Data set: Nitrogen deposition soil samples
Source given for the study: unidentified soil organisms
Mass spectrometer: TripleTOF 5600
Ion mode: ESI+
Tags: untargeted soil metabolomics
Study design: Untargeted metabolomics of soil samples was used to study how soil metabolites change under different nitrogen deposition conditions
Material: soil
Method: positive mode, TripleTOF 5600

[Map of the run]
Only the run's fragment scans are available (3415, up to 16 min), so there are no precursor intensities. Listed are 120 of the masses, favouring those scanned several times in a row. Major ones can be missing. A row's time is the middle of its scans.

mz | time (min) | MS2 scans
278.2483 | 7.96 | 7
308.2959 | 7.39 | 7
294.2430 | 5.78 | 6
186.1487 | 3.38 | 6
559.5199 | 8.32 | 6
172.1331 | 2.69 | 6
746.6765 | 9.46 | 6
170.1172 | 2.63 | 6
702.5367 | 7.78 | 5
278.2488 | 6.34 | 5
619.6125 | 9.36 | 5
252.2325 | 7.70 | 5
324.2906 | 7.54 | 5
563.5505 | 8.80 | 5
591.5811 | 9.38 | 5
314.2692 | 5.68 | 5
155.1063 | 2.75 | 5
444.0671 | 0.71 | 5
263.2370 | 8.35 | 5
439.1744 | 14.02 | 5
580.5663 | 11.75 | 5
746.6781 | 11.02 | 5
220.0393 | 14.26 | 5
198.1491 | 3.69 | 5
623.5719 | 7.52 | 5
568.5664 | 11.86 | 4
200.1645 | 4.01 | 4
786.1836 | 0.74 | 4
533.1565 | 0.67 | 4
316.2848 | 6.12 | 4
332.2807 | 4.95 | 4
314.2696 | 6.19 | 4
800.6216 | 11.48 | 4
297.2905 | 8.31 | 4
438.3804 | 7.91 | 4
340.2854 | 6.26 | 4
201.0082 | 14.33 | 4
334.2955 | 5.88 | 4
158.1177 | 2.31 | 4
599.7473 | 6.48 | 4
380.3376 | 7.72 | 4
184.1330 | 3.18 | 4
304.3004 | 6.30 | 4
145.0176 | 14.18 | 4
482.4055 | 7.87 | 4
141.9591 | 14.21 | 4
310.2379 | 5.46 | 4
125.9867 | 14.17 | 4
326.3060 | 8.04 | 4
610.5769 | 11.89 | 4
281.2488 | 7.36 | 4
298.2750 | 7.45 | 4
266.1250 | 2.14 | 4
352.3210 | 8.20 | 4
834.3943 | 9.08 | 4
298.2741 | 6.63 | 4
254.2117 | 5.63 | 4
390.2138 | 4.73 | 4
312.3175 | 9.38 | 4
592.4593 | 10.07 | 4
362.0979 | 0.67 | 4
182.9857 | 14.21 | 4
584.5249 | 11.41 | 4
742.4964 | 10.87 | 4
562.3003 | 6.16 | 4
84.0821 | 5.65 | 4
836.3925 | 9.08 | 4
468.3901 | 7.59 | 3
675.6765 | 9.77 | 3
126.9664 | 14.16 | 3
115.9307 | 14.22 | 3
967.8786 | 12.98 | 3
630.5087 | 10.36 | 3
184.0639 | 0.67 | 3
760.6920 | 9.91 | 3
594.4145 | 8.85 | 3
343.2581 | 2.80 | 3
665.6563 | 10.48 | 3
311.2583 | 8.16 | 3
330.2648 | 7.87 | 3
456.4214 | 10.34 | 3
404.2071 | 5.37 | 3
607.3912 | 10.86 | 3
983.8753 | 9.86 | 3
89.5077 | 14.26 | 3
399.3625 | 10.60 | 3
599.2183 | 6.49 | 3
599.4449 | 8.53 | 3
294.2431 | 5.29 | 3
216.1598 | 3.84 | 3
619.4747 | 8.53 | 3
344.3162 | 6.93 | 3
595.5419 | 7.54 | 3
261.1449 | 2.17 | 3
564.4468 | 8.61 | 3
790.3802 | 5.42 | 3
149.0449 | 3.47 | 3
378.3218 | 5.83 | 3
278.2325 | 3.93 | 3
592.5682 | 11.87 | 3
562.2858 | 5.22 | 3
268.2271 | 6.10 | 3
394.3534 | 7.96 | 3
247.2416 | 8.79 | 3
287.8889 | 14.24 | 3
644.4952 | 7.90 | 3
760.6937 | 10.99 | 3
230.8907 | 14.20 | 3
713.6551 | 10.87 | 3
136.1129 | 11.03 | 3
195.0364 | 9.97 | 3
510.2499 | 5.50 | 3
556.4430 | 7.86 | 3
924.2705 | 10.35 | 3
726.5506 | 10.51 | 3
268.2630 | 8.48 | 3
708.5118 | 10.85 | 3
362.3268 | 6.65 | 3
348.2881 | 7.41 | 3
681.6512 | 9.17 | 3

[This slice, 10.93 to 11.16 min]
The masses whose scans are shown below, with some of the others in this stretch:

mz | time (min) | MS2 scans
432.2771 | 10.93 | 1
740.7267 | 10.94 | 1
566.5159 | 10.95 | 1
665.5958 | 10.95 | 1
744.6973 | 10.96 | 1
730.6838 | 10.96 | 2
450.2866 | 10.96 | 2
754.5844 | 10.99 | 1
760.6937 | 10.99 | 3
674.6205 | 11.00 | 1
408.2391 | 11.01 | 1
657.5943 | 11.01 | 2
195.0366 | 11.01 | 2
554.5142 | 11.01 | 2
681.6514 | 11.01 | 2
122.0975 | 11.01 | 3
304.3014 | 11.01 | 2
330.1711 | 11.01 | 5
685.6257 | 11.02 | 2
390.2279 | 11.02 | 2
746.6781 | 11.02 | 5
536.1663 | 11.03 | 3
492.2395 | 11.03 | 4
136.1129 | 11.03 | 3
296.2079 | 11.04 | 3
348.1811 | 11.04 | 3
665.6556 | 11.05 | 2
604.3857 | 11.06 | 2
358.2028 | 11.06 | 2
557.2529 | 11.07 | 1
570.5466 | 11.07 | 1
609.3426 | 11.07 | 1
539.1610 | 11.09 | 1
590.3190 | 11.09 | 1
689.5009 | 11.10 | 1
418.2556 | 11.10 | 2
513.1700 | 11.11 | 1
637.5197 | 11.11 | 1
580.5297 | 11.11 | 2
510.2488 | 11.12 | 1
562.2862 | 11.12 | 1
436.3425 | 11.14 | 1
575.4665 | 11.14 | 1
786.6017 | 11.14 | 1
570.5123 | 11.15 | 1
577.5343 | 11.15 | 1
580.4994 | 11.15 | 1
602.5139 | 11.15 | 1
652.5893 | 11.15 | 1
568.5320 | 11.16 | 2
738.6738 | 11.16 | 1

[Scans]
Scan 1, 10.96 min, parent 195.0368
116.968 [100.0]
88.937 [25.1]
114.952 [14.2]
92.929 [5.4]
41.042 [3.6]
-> Reads as inorganic or metal-containing ion.

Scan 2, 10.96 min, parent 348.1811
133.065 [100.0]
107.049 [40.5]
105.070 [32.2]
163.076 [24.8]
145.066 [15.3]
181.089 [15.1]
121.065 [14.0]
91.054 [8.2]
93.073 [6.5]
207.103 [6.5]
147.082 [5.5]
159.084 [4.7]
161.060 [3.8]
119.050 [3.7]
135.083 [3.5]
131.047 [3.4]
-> C19H26NO5+; most likely C19H22O5 as [M+NH4]+. No structure assigned.
Chance of each structure for C19H22O5 [M+NH4]+: OCC(O)COc1ccc(Cc2ccc(OCC3CO3)cc2)cc1, p=0.18 | OCC(O)COc1ccccc1Cc1ccccc1OCC1CO1, p=0.06 | OCC(O)COc1ccccc1Cc1ccc(OCC2CO2)cc1, p=0.05 | something else, p=0.71
Peak formulas, by exact mass: 91.054: C7H7+ | 105.070: C8H9+ | 107.049: C7H7O+ | 121.065: C8H9O+ | 133.065: C9H9O+ | 145.066: C10H9O+ | 147.082: C10H11O+ | 163.076: C10H11O2+ (loss of C9H15NO3) | 207.103: C12H15O3+ (loss of C7H11NO2)

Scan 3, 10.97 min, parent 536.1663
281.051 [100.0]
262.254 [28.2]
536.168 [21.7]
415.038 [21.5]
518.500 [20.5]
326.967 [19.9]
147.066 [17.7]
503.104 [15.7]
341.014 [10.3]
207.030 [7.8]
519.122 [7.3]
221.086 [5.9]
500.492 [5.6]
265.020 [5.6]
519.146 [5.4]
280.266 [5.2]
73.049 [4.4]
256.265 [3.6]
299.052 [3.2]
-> Reads as siloxane background ion.

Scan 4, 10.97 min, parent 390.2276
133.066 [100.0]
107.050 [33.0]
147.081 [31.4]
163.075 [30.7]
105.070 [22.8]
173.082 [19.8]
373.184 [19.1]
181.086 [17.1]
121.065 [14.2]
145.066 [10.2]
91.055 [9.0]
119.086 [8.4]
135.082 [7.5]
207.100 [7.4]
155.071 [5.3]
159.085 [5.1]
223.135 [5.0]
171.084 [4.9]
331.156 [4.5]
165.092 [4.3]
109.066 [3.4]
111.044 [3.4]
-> Composition C22H32NO5+; not identified further.
Peak formulas, by exact mass: 91.055: C7H7+ | 105.070: C8H9+ | 107.050: C7H7O+ | 119.086: C9H11+ | 121.065: C8H9O+ | 133.066: C9H9O+ | 135.082: C9H11O+ | 145.066: C10H9O+ | 147.081: C10H11O+ | 155.071: C8H11O3+ | 163.075: C10H11O2+ | 165.092: C10H13O2+ | 173.082: C8H13O4+ | 181.086: C10H13O3+ | 223.135: C13H19O3+ (loss of C9H13NO2) | 331.156: C19H23O5+ (loss of C3H9N)

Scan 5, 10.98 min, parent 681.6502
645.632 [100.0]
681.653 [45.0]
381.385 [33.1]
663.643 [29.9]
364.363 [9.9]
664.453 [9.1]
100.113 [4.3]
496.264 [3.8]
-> C42H85N2O4+; most likely C42H84N2O4 as [M+H]+. No structure assigned. Class: Fatty Acyls.
Chance of each structure for C42H84N2O4 [M+H]+: CCCCCCC(O)CCCCCCCCCCC(=O)NCCCCCCNC(=O)CCCCCCCCCCC(O)CCCCCC, p=0.46 | CCCCCCCCC(O)CCCCCCCCC(=O)NCCCCCCNC(=O)CCCCCCCCC(O)CCCCCCCC, p=0.05 | something else, p=0.49
Peak formulas, by exact mass: 100.113: C6H14N+ | 381.385: C24H49N2O+ | 645.632: C42H81N2O2+ (loss of 2 H2O) | 663.643: C42H83N2O3+ (loss of H2O) | 681.653: C42H85N2O4+ precursor

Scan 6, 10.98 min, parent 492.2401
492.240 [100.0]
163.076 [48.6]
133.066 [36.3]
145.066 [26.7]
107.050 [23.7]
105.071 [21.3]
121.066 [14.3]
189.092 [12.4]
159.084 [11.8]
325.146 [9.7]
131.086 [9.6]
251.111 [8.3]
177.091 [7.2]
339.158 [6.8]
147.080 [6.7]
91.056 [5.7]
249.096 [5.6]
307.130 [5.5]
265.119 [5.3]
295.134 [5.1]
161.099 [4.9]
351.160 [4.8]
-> C29H34NO6+; most likely C29H30O6 as [M+NH4]+. No structure assigned.
Chance of each structure for C29H30O6 [M+NH4]+: c1ccc(OCC2CO2)c(Cc2cccc(Cc3ccccc3OCC3CO3)c2OCC2CO2)c1, p=0.09 | CC(c1ccc(OCC2CO2)cc1)(c1ccc(OCC2CO2)cc1)c1ccc(OCC2CO2)cc1, p=0.06 | c1cc(OCC2CO2)ccc1Cc1ccc(Cc2ccc(OCC3CO3)cc2)c(OCC2CO2)c1, p=0.04 | something else, p=0.81
Peak formulas, by exact mass: 105.071: C8H9+ | 107.050: C7H7O+ | 121.066: C8H9O+ | 131.086: C10H11+ | 133.066: C9H9O+ | 145.066: C10H9O+ | 147.080: C10H11O+ | 163.076: C10H11O2+ | 177.091: C11H13O2+ | 189.092: C12H13O2+ | 295.134: C19H19O3+ (loss of C10H15NO3) | 325.146: C20H21O4+ (loss of C9H13NO2) | 339.158: C21H23O4+ (loss of C8H11NO2) | 351.160: C22H23O4+ (loss of C7H11NO2) | 492.240: C29H34NO6+ precursor

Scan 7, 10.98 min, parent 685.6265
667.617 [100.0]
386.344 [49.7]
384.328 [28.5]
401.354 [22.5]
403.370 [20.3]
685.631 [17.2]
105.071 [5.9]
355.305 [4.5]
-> C44H81N2O3+; most likely C44H80N2O3 as [M+H]+. No structure assigned.
Chance of each structure for C44H80N2O3 [M+H]+: CCCCCCCCCCCCCCCCCC(=O)NCc1cccc(CNC(=O)CCCCCCCCCCC(O)CCCCCC)c1, p=0.12 | CCCCCCCCCCCCCCCCCC(=O)NCc1cccc(CNC(=O)CCCCCCCCCCCCCCCCCO)c1 (in silico), p=0.03 | something else, p=0.85
Peak formulas, by exact mass: 105.071: C8H9+ | 384.328: C26H42NO+ | 386.344: C26H44NO+ | 401.354: C26H45N2O+ | 403.370: C26H47N2O+ | 667.617: C44H79N2O2+ (loss of H2O) | 685.631: C44H81N2O3+ precursor

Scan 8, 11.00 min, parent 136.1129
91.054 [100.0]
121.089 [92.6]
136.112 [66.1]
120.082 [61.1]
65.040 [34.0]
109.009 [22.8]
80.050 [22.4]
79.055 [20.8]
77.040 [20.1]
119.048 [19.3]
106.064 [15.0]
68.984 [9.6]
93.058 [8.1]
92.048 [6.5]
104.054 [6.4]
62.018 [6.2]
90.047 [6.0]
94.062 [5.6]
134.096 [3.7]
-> Composition C9H14N+; not identified further.
Peak formulas, by exact mass: 65.040: C5H5+ (loss of C4H9N) | 77.040: C6H5+ (loss of C3H9N) | 79.055: C6H7+ (loss of C3H7N) | 80.050: C5H6N+ (loss of C4H8) | 91.054: C7H7+ (loss of C2H7N) | 92.048: C6H6N+ (loss of C3H8) | 106.064: C7H8N+ (loss of C2H6) | 120.082: C8H10N+ (loss of CH4) | 136.112: C9H14N+ precursor

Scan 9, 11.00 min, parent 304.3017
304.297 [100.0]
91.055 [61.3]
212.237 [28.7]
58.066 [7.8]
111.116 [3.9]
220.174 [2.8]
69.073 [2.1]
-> Ranked ion formulas (unconfirmed): C21H38N+ 0.71. Assuming C21H38N+: fragments: 212.237 C14H30N+, 111.116 C8H15+, 91.055 C7H7+, 58.066 C3H8N+. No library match.

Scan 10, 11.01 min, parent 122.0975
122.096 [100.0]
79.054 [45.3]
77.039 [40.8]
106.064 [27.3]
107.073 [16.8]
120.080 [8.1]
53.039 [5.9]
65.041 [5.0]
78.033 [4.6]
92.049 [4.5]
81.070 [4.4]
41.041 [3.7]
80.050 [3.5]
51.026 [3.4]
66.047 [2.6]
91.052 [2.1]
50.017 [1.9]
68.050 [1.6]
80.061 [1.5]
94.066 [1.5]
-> C8H12N+; most likely C8H11N as [M+H]+. No structure assigned. Class: Pyridines and derivatives.
Chance of each structure for C8H11N [M+H]+: 2,4,6-Trimethylpyridine, Cc1cc(C)nc(C)c1, p=0.28 | 2,3,6-trimethylpyridine, Cc1ccc(C)c(C)n1, p=0.06 | 2,3,5-Trimethylpyridine, Cc1cnc(C)c(C)c1, p=0.04 | something else, p=0.62
Peak formulas, by exact mass: 53.039: C4H5+ (loss of C4H7N) | 77.039: C6H5+ (loss of C2H7N) | 78.033: C5H4N+ (loss of C3H8) | 79.054: C6H7+ (loss of C2H5N) | 80.050: C5H6N+ (loss of C3H6) | 81.070: C6H9+ (loss of C2H3N) | 92.049: C6H6N+ (loss of C2H6) | 106.064: C7H8N+ (loss of CH4) | 122.096: C8H12N+ precursor

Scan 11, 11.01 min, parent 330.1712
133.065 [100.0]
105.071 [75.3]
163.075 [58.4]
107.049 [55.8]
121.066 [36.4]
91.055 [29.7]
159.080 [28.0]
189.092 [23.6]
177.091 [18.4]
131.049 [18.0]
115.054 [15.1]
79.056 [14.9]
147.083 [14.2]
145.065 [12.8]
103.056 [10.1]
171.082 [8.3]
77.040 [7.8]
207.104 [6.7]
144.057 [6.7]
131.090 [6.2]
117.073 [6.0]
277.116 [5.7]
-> Level 3: C19H20O4 | [M+NH4]+ | 2,2`-{Methylenebis[(4,1-phenylene)oxymethylene]}bis(oxirane) or isomer | c1cc(OCC2CO2)ccc1Cc1ccc(OCC2CO2)cc1.
Peak formulas, by exact mass: 77.040: C6H5+ | 91.055: C7H7+ | 103.056: C8H7+ | 107.049: C7H7O+ | 115.054: C9H7+ | 121.066: C8H9O+ | 133.065: C9H9O+ (loss of C10H15NO3) | 145.065: C10H9O+ (loss of C9H15NO3) | 159.080: C11H11O+ (loss of C8H13NO3) | 163.075: C10H11O2+ (loss of C9H13NO2) | 171.082: C12H11O+ (loss of C7H13NO3) | 189.092: C12H13O2+ (loss of C7H11NO2)

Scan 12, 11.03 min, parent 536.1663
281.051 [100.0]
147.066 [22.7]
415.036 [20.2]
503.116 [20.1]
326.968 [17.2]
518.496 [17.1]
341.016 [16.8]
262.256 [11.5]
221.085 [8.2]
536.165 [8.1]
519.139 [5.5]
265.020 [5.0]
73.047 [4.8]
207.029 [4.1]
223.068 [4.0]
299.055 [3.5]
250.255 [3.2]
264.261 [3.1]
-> Reads as siloxane background ion.

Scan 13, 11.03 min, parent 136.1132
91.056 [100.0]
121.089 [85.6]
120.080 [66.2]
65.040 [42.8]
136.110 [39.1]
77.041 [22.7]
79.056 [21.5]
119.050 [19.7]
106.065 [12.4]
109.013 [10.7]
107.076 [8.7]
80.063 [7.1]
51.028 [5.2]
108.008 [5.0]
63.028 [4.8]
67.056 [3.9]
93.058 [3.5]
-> Composition C9H14N+; not identified further.
Peak formulas, by exact mass: 65.040: C5H5+ (loss of C4H9N) | 91.056: C7H7+ (loss of C2H7N) | 106.065: C7H8N+ (loss of C2H6) | 120.080: C8H10N+ (loss of CH4)

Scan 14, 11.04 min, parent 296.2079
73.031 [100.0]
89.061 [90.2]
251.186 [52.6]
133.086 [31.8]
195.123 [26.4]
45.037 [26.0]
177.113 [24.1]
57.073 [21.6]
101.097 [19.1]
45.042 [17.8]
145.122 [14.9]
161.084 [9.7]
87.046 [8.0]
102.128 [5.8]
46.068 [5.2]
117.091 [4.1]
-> C13H30NO6+; most likely C13H26O6 as [M+NH4]+. No structure assigned.
Chance of each structure for C13H26O6 [M+NH4]+: CCCCOCCOCCOCCOCCOC=O (in silico), p=0.22 | something else, p=0.78
Peak formulas, by exact mass: 87.046: C4H7O2+ | 89.061: C4H9O2+ | 101.097: C6H13O+ (loss of C7H17NO5) | 117.091: C6H13O2+ (loss of C7H17NO4) | 133.086: C6H13O3+ (loss of C7H17NO3) | 145.122: C8H17O2+ (loss of C5H13NO4) | 177.113: C8H17O4+ (loss of C5H13NO2) | 195.123: C8H19O5+ (loss of C5H11NO) | 251.186: C12H27O5+ (loss of CH3NO)

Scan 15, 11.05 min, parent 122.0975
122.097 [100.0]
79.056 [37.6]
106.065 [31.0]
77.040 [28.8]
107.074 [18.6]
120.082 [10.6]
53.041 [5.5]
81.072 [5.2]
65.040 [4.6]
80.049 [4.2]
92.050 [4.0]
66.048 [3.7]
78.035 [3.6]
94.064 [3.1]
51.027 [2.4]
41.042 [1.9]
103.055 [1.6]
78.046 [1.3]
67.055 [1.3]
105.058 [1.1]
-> C8H12N+; most likely C8H11N as [M+H]+. No structure assigned. Class: Pyridines and derivatives.
Chance of each structure for C8H11N [M+H]+: 2,4,6-Trimethylpyridine, Cc1cc(C)nc(C)c1, p=0.28 | 2,3,6-trimethylpyridine, Cc1ccc(C)c(C)n1, p=0.06 | 2,3,5-Trimethylpyridine, Cc1cnc(C)c(C)c1, p=0.04 | something else, p=0.62
Peak formulas, by exact mass: 65.040: C5H5+ (loss of C3H7N) | 77.040: C6H5+ (loss of C2H7N) | 78.035: C5H4N+ (loss of C3H8) | 79.056: C6H7+ (loss of C2H5N) | 80.049: C5H6N+ (loss of C3H6) | 92.050: C6H6N+ (loss of C2H6) | 94.064: C6H8N+ (loss of C2H4) | 106.065: C7H8N+ (loss of CH4) | 122.097: C8H12N+ precursor

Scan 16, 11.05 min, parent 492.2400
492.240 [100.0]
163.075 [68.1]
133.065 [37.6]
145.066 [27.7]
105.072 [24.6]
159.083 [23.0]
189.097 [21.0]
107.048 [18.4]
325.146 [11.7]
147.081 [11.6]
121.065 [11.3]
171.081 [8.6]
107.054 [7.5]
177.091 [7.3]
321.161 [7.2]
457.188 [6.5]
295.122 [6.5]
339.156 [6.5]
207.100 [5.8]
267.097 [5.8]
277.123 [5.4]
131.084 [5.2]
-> C29H34NO6+; most likely C29H30O6 as [M+NH4]+. No structure assigned.
Peak formulas, by exact mass: 105.072: C8H9+ | 107.048: C7H7O+ | 121.065: C8H9O+ | 131.084: C10H11+ | 133.065: C9H9O+ | 145.066: C10H9O+ | 147.081: C10H11O+ | 163.075: C10H11O2+ | 171.081: C12H11O+ | 177.091: C11H13O2+ | 277.123: C19H17O2+ | 325.146: C20H21O4+ (loss of C9H13NO2) | 492.240: C29H34NO6+ precursor

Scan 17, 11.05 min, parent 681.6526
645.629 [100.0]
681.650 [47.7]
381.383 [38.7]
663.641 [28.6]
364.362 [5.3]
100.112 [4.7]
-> C42H85N2O4+; most likely C42H84N2O4 as [M+H]+. No structure assigned. Class: Fatty Acyls.
Chance of each structure for C42H84N2O4 [M+H]+: CCCCCCC(O)CCCCCCCCCCC(=O)NCCCCCCNC(=O)CCCCCCCCCCC(O)CCCCCC, p=0.46 | CCCCCCCCC(O)CCCCCCCCC(=O)NCCCCCCNC(=O)CCCCCCCCC(O)CCCCCCCC, p=0.05 | something else, p=0.49
Peak formulas, by exact mass: 100.112: C6H14N+ | 364.362: C24H46NO+ | 381.383: C24H49N2O+ | 645.629: C42H81N2O2+ (loss of 2 H2O) | 663.641: C42H83N2O3+ (loss of H2O) | 681.650: C42H85N2O4+ precursor

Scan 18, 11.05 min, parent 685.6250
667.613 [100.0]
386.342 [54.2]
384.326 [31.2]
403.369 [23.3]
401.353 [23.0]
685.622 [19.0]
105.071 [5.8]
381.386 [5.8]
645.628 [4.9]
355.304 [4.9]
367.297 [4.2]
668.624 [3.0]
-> Ion formula probably C44H81N2O3+. Class: Fatty Acyls.
Peak formulas, by exact mass: 105.071: C8H9+ | 355.304: C25H39O+ | 367.297: C21H39N2O3+ | 381.386: C24H49N2O+ | 384.326: C26H42NO+ | 386.342: C26H44NO+ | 401.353: C26H45N2O+ | 403.369: C26H47N2O+ | 667.613: C44H79N2O2+ (loss of H2O) | 685.622: C44H81N2O3+ precursor

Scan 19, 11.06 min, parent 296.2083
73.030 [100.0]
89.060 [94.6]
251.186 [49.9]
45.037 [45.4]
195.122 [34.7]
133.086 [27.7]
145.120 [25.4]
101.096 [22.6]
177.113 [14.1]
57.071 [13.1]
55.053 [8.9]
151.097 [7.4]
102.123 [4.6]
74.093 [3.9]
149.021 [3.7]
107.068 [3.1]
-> C13H30NO6+; most likely C13H26O6 as [M+NH4]+. No structure assigned.
Chance of each structure for C13H26O6 [M+NH4]+: CCCCOCCOCCOCCOCCOC=O (in silico), p=0.22 | something else, p=0.78
Peak formulas, by exact mass: 57.071: C4H9+ | 73.030: C3H5O2+ | 89.060: C4H9O2+ | 101.096: C6H13O+ (loss of C7H17NO5) | 133.086: C6H13O3+ (loss of C7H17NO3) | 151.097: C6H15O4+ (loss of C7H15NO2) | 177.113: C8H17O4+ (loss of C5H13NO2) | 195.122: C8H19O5+ (loss of C5H11NO) | 251.186: C12H27O5+ (loss of CH3NO)

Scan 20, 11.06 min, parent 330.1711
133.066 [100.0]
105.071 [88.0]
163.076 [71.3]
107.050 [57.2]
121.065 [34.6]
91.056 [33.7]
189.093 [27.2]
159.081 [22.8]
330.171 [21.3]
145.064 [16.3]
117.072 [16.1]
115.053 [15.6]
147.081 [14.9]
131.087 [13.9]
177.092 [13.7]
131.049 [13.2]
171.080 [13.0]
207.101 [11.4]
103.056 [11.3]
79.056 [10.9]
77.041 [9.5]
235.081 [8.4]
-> Formula C19H20O4, ion [M+NH4]+. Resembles 2,2`-{Methylenebis[(4,1-phenylene)oxymethylene]}bis(oxirane) (c1(OCC2CO2)ccc(Cc2ccc(OCC3CO3)cc2)cc1) but not peak for peak; possibly an isomer.
Peak formulas, by exact mass: 91.056: C7H7+ | 103.056: C8H7+ | 107.050: C7H7O+ | 115.053: C9H7+ | 117.072: C9H9+ | 121.065: C8H9O+ | 133.066: C9H9O+ (loss of C10H15NO3) | 145.064: C10H9O+ (loss of C9H15NO3) | 147.081: C10H11O+ (loss of C9H13NO3) | 159.081: C11H11O+ (loss of C8H13NO3) | 163.076: C10H11O2+ (loss of C9H13NO2) | 171.080: C12H11O+ (loss of C7H13NO3) | 189.093: C12H13O2+ (loss of C7H11NO2) | 330.171: C19H24NO4+ precursor

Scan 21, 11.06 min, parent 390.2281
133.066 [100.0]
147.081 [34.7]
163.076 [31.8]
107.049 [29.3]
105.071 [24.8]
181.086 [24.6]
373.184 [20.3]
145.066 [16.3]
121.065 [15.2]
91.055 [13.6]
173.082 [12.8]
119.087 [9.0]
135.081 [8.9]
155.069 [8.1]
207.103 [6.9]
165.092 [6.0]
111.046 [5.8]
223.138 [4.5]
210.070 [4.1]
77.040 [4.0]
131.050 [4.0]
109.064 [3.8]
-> Composition C22H32NO5+; not identified further.
Peak formulas, by exact mass: 77.040: C6H5+ | 91.055: C7H7+ | 105.071: C8H9+ | 107.049: C7H7O+ | 111.046: C6H7O2+ | 119.087: C9H11+ | 121.065: C8H9O+ | 131.050: C9H7O+ | 133.066: C9H9O+ | 135.081: C9H11O+ | 145.066: C10H9O+ | 147.081: C10H11O+ | 163.076: C10H11O2+ | 165.092: C10H13O2+ | 173.082: C8H13O4+ | 181.086: C10H13O3+ | 207.103: C12H15O3+ (loss of C10H17NO2)

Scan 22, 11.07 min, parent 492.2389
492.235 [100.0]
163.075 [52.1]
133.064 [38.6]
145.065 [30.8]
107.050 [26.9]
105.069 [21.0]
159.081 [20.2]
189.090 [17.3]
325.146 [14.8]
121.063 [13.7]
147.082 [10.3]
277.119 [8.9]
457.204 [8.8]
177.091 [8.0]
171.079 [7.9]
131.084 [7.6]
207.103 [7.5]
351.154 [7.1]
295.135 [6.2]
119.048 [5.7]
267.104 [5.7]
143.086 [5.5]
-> C29H34NO6+; most likely C29H30O6 as [M+NH4]+. No structure assigned.
Chance of each structure for C29H30O6 [M+NH4]+: c1ccc(OCC2CO2)c(Cc2cccc(Cc3ccccc3OCC3CO3)c2OCC2CO2)c1, p=0.09 | CC(c1ccc(OCC2CO2)cc1)(c1ccc(OCC2CO2)cc1)c1ccc(OCC2CO2)cc1, p=0.06 | c1cc(OCC2CO2)ccc1Cc1ccc(Cc2ccc(OCC3CO3)cc2)c(OCC2CO2)c1, p=0.04 | something else, p=0.81
Peak formulas, by exact mass: 105.069: C8H9+ | 107.050: C7H7O+ | 133.064: C9H9O+ | 143.086: C11H11+ | 145.065: C10H9O+ | 147.082: C10H11O+ | 159.081: C11H11O+ | 163.075: C10H11O2+ | 177.091: C11H13O2+ | 189.090: C12H13O2+ | 207.103: C12H15O3+ | 267.104: C17H15O3+ | 295.135: C19H19O3+ (loss of C10H15NO3) | 325.146: C20H21O4+ (loss of C9H13NO2) | 457.204: C29H29O5+ (loss of H2O + NH3) | 492.235: C29H34NO6+ precursor

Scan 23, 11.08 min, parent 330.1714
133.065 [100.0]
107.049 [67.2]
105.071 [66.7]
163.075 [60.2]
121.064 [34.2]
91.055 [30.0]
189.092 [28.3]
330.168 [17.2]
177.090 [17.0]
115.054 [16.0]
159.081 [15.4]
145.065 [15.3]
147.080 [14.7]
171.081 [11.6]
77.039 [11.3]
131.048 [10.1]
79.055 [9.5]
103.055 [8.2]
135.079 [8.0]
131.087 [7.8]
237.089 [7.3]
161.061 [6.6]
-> [M+NH4]+ of C19H20O4. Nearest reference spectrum 2,2`-{Methylenebis[(4,1-phenylene)oxymethylene]}bis(oxirane), c1cc(OCC2CO2)ccc1Cc1ccc(OCC2CO2)cc1; the fit is partial, so an isomer is as likely.
Peak formulas, by exact mass: 77.039: C6H5+ | 79.055: C6H7+ | 91.055: C7H7+ | 103.055: C8H7+ | 107.049: C7H7O+ | 115.054: C9H7+ | 121.064: C8H9O+ | 133.065: C9H9O+ (loss of C10H15NO3) | 145.065: C10H9O+ (loss of C9H15NO3) | 147.080: C10H11O+ (loss of C9H13NO3) | 159.081: C11H11O+ (loss of C8H13NO3) | 163.075: C10H11O2+ (loss of C9H13NO2) | 171.081: C12H11O+ (loss of C7H13NO3) | 189.092: C12H13O2+ (loss of C7H11NO2) | 330.168: C19H24NO4+ precursor

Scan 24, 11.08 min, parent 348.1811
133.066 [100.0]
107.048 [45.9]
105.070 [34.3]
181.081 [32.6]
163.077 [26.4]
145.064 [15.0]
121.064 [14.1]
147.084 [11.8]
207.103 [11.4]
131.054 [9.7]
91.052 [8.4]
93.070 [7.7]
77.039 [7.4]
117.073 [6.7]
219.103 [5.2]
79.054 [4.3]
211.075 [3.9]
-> C19H26NO5+; most likely C19H22O5 as [M+NH4]+. No structure assigned.
Chance of each structure for C19H22O5 [M+NH4]+: OCC(O)COc1ccc(Cc2ccc(OCC3CO3)cc2)cc1, p=0.18 | OCC(O)COc1ccccc1Cc1ccccc1OCC1CO1, p=0.06 | OCC(O)COc1ccccc1Cc1ccc(OCC2CO2)cc1, p=0.05 | something else, p=0.71
Peak formulas, by exact mass: 77.039: C6H5+ | 79.054: C6H7+ | 93.070: C7H9+ | 105.070: C8H9+ | 107.048: C7H7O+ | 121.064: C8H9O+ | 133.066: C9H9O+ | 163.077: C10H11O2+ (loss of C9H15NO3) | 207.103: C12H15O3+ (loss of C7H11NO2) | 219.103: C13H15O3+ (loss of C6H11NO2)

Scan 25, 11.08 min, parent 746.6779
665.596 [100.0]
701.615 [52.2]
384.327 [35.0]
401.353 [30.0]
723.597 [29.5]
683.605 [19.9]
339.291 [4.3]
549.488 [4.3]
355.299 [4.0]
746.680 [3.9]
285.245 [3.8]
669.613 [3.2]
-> Ranked ion formulas (unconfirmed): C46H88N3O4+ 0.14. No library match.

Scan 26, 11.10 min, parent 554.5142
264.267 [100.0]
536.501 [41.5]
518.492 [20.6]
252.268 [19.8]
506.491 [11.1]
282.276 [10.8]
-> C34H68NO4+; most likely C34H67NO4 as [M+H]+. No structure assigned.
Peak formulas, by exact mass: 252.268: C17H34N+ | 264.267: C18H34N+ | 506.491: C33H64NO2+ (loss of CH4O2) | 518.492: C34H64NO2+ (loss of 2 H2O) | 536.501: C34H66NO3+ (loss of H2O)

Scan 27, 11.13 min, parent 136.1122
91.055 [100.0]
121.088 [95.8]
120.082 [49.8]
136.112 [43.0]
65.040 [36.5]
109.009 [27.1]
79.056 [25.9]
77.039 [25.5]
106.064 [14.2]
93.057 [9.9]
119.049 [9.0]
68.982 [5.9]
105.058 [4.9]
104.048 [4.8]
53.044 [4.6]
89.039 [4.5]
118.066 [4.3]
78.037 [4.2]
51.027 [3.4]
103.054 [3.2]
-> Composition C9H14N+; not identified further.
Peak formulas, by exact mass: 65.040: C5H5+ (loss of C4H9N) | 77.039: C6H5+ (loss of C3H9N) | 79.056: C6H7+ (loss of C3H7N) | 91.055: C7H7+ (loss of C2H7N) | 106.064: C7H8N+ (loss of C2H6) | 120.082: C8H10N+ (loss of CH4) | 136.112: C9H14N+ precursor

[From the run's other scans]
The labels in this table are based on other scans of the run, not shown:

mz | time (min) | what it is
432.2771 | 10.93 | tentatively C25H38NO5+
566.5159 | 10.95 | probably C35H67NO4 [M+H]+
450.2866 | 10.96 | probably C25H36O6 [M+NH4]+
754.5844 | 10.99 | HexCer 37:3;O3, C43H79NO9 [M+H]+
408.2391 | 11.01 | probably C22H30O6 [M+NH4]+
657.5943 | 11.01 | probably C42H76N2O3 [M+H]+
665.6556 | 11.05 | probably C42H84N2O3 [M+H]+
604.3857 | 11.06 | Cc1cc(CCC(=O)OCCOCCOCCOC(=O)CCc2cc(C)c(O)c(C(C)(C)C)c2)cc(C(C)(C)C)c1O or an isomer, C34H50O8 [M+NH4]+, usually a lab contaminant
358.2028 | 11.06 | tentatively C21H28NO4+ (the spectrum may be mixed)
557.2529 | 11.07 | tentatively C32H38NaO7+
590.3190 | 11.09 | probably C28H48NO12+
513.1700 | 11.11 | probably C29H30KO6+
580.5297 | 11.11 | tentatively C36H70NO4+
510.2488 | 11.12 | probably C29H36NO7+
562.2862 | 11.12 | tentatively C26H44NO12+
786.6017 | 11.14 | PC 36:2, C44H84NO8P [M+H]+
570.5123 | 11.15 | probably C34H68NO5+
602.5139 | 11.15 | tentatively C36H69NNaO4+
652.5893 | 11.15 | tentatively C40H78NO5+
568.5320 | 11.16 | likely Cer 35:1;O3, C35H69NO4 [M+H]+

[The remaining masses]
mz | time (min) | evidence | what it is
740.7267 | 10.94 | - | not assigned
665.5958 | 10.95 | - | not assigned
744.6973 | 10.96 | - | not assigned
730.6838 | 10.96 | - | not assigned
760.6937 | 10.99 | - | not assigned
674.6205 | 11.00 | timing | probably [M+NH4]+ of the molecule that gives 657.5943 (C42H76N2O3)
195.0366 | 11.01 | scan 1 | probably an inorganic or metal-containing ion
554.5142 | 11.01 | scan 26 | probably C34H67NO4 [M+H]+
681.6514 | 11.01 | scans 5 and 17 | probably C42H84N2O4 [M+H]+
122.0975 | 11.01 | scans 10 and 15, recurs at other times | probably C8H11N [M+H]+ (perhaps background, or a peak's tail)
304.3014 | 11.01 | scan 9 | not assigned
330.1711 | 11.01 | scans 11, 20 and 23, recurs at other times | tentatively 2,2`-{Methylenebis[(4,1-phenylene)oxymethylene]}bis(oxirane) or an isomer, C19H20O4 [M+NH4]+, usually a lab contaminant (perhaps background, or a peak's tail)
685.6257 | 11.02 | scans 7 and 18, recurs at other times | probably C44H80N2O3 [M+H]+ (perhaps background, or a peak's tail)
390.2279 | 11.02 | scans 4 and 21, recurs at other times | C22H32NO5+ (perhaps background, or a peak's tail)
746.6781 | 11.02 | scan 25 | not assigned
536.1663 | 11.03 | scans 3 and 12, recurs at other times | probably a siloxane background ion (perhaps background, or a peak's tail)
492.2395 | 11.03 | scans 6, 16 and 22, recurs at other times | probably C29H30O6 [M+NH4]+ (perhaps background, or a peak's tail)
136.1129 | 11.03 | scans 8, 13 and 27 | C9H14N+
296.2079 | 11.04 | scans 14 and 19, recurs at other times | probably C13H26O6 [M+NH4]+ (perhaps background, or a peak's tail)
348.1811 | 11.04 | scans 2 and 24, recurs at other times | probably C19H22O5 [M+NH4]+ (perhaps background, or a peak's tail)
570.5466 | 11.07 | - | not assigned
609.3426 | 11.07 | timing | probably [M+Na]+ of the molecule that gives 604.3857 (C34H50O8), usually a lab contaminant
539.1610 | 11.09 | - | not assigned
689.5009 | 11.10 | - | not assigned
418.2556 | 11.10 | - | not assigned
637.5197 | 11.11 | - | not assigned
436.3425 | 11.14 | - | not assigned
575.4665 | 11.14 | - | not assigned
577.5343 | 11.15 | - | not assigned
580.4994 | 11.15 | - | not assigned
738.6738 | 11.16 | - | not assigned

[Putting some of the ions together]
- At 11.01 min, 2 masses probably come from one molecule, C42H76N2O3: 657.5943 [M+H]+ and 674.6205 [M+NH4]+.
- At 11.06 min, 2 masses probably come from one molecule, Cc1cc(CCC(=O)OCCOCCOCCOC(=O)CCc2cc(C)c(O)c(C(C)(C)C)c2)cc(C(C)(C)C)c1O or an isomer (C34H50O8), usually a lab contaminant: 604.3857 [M+NH4]+ and 609.3426 [M+Na]+.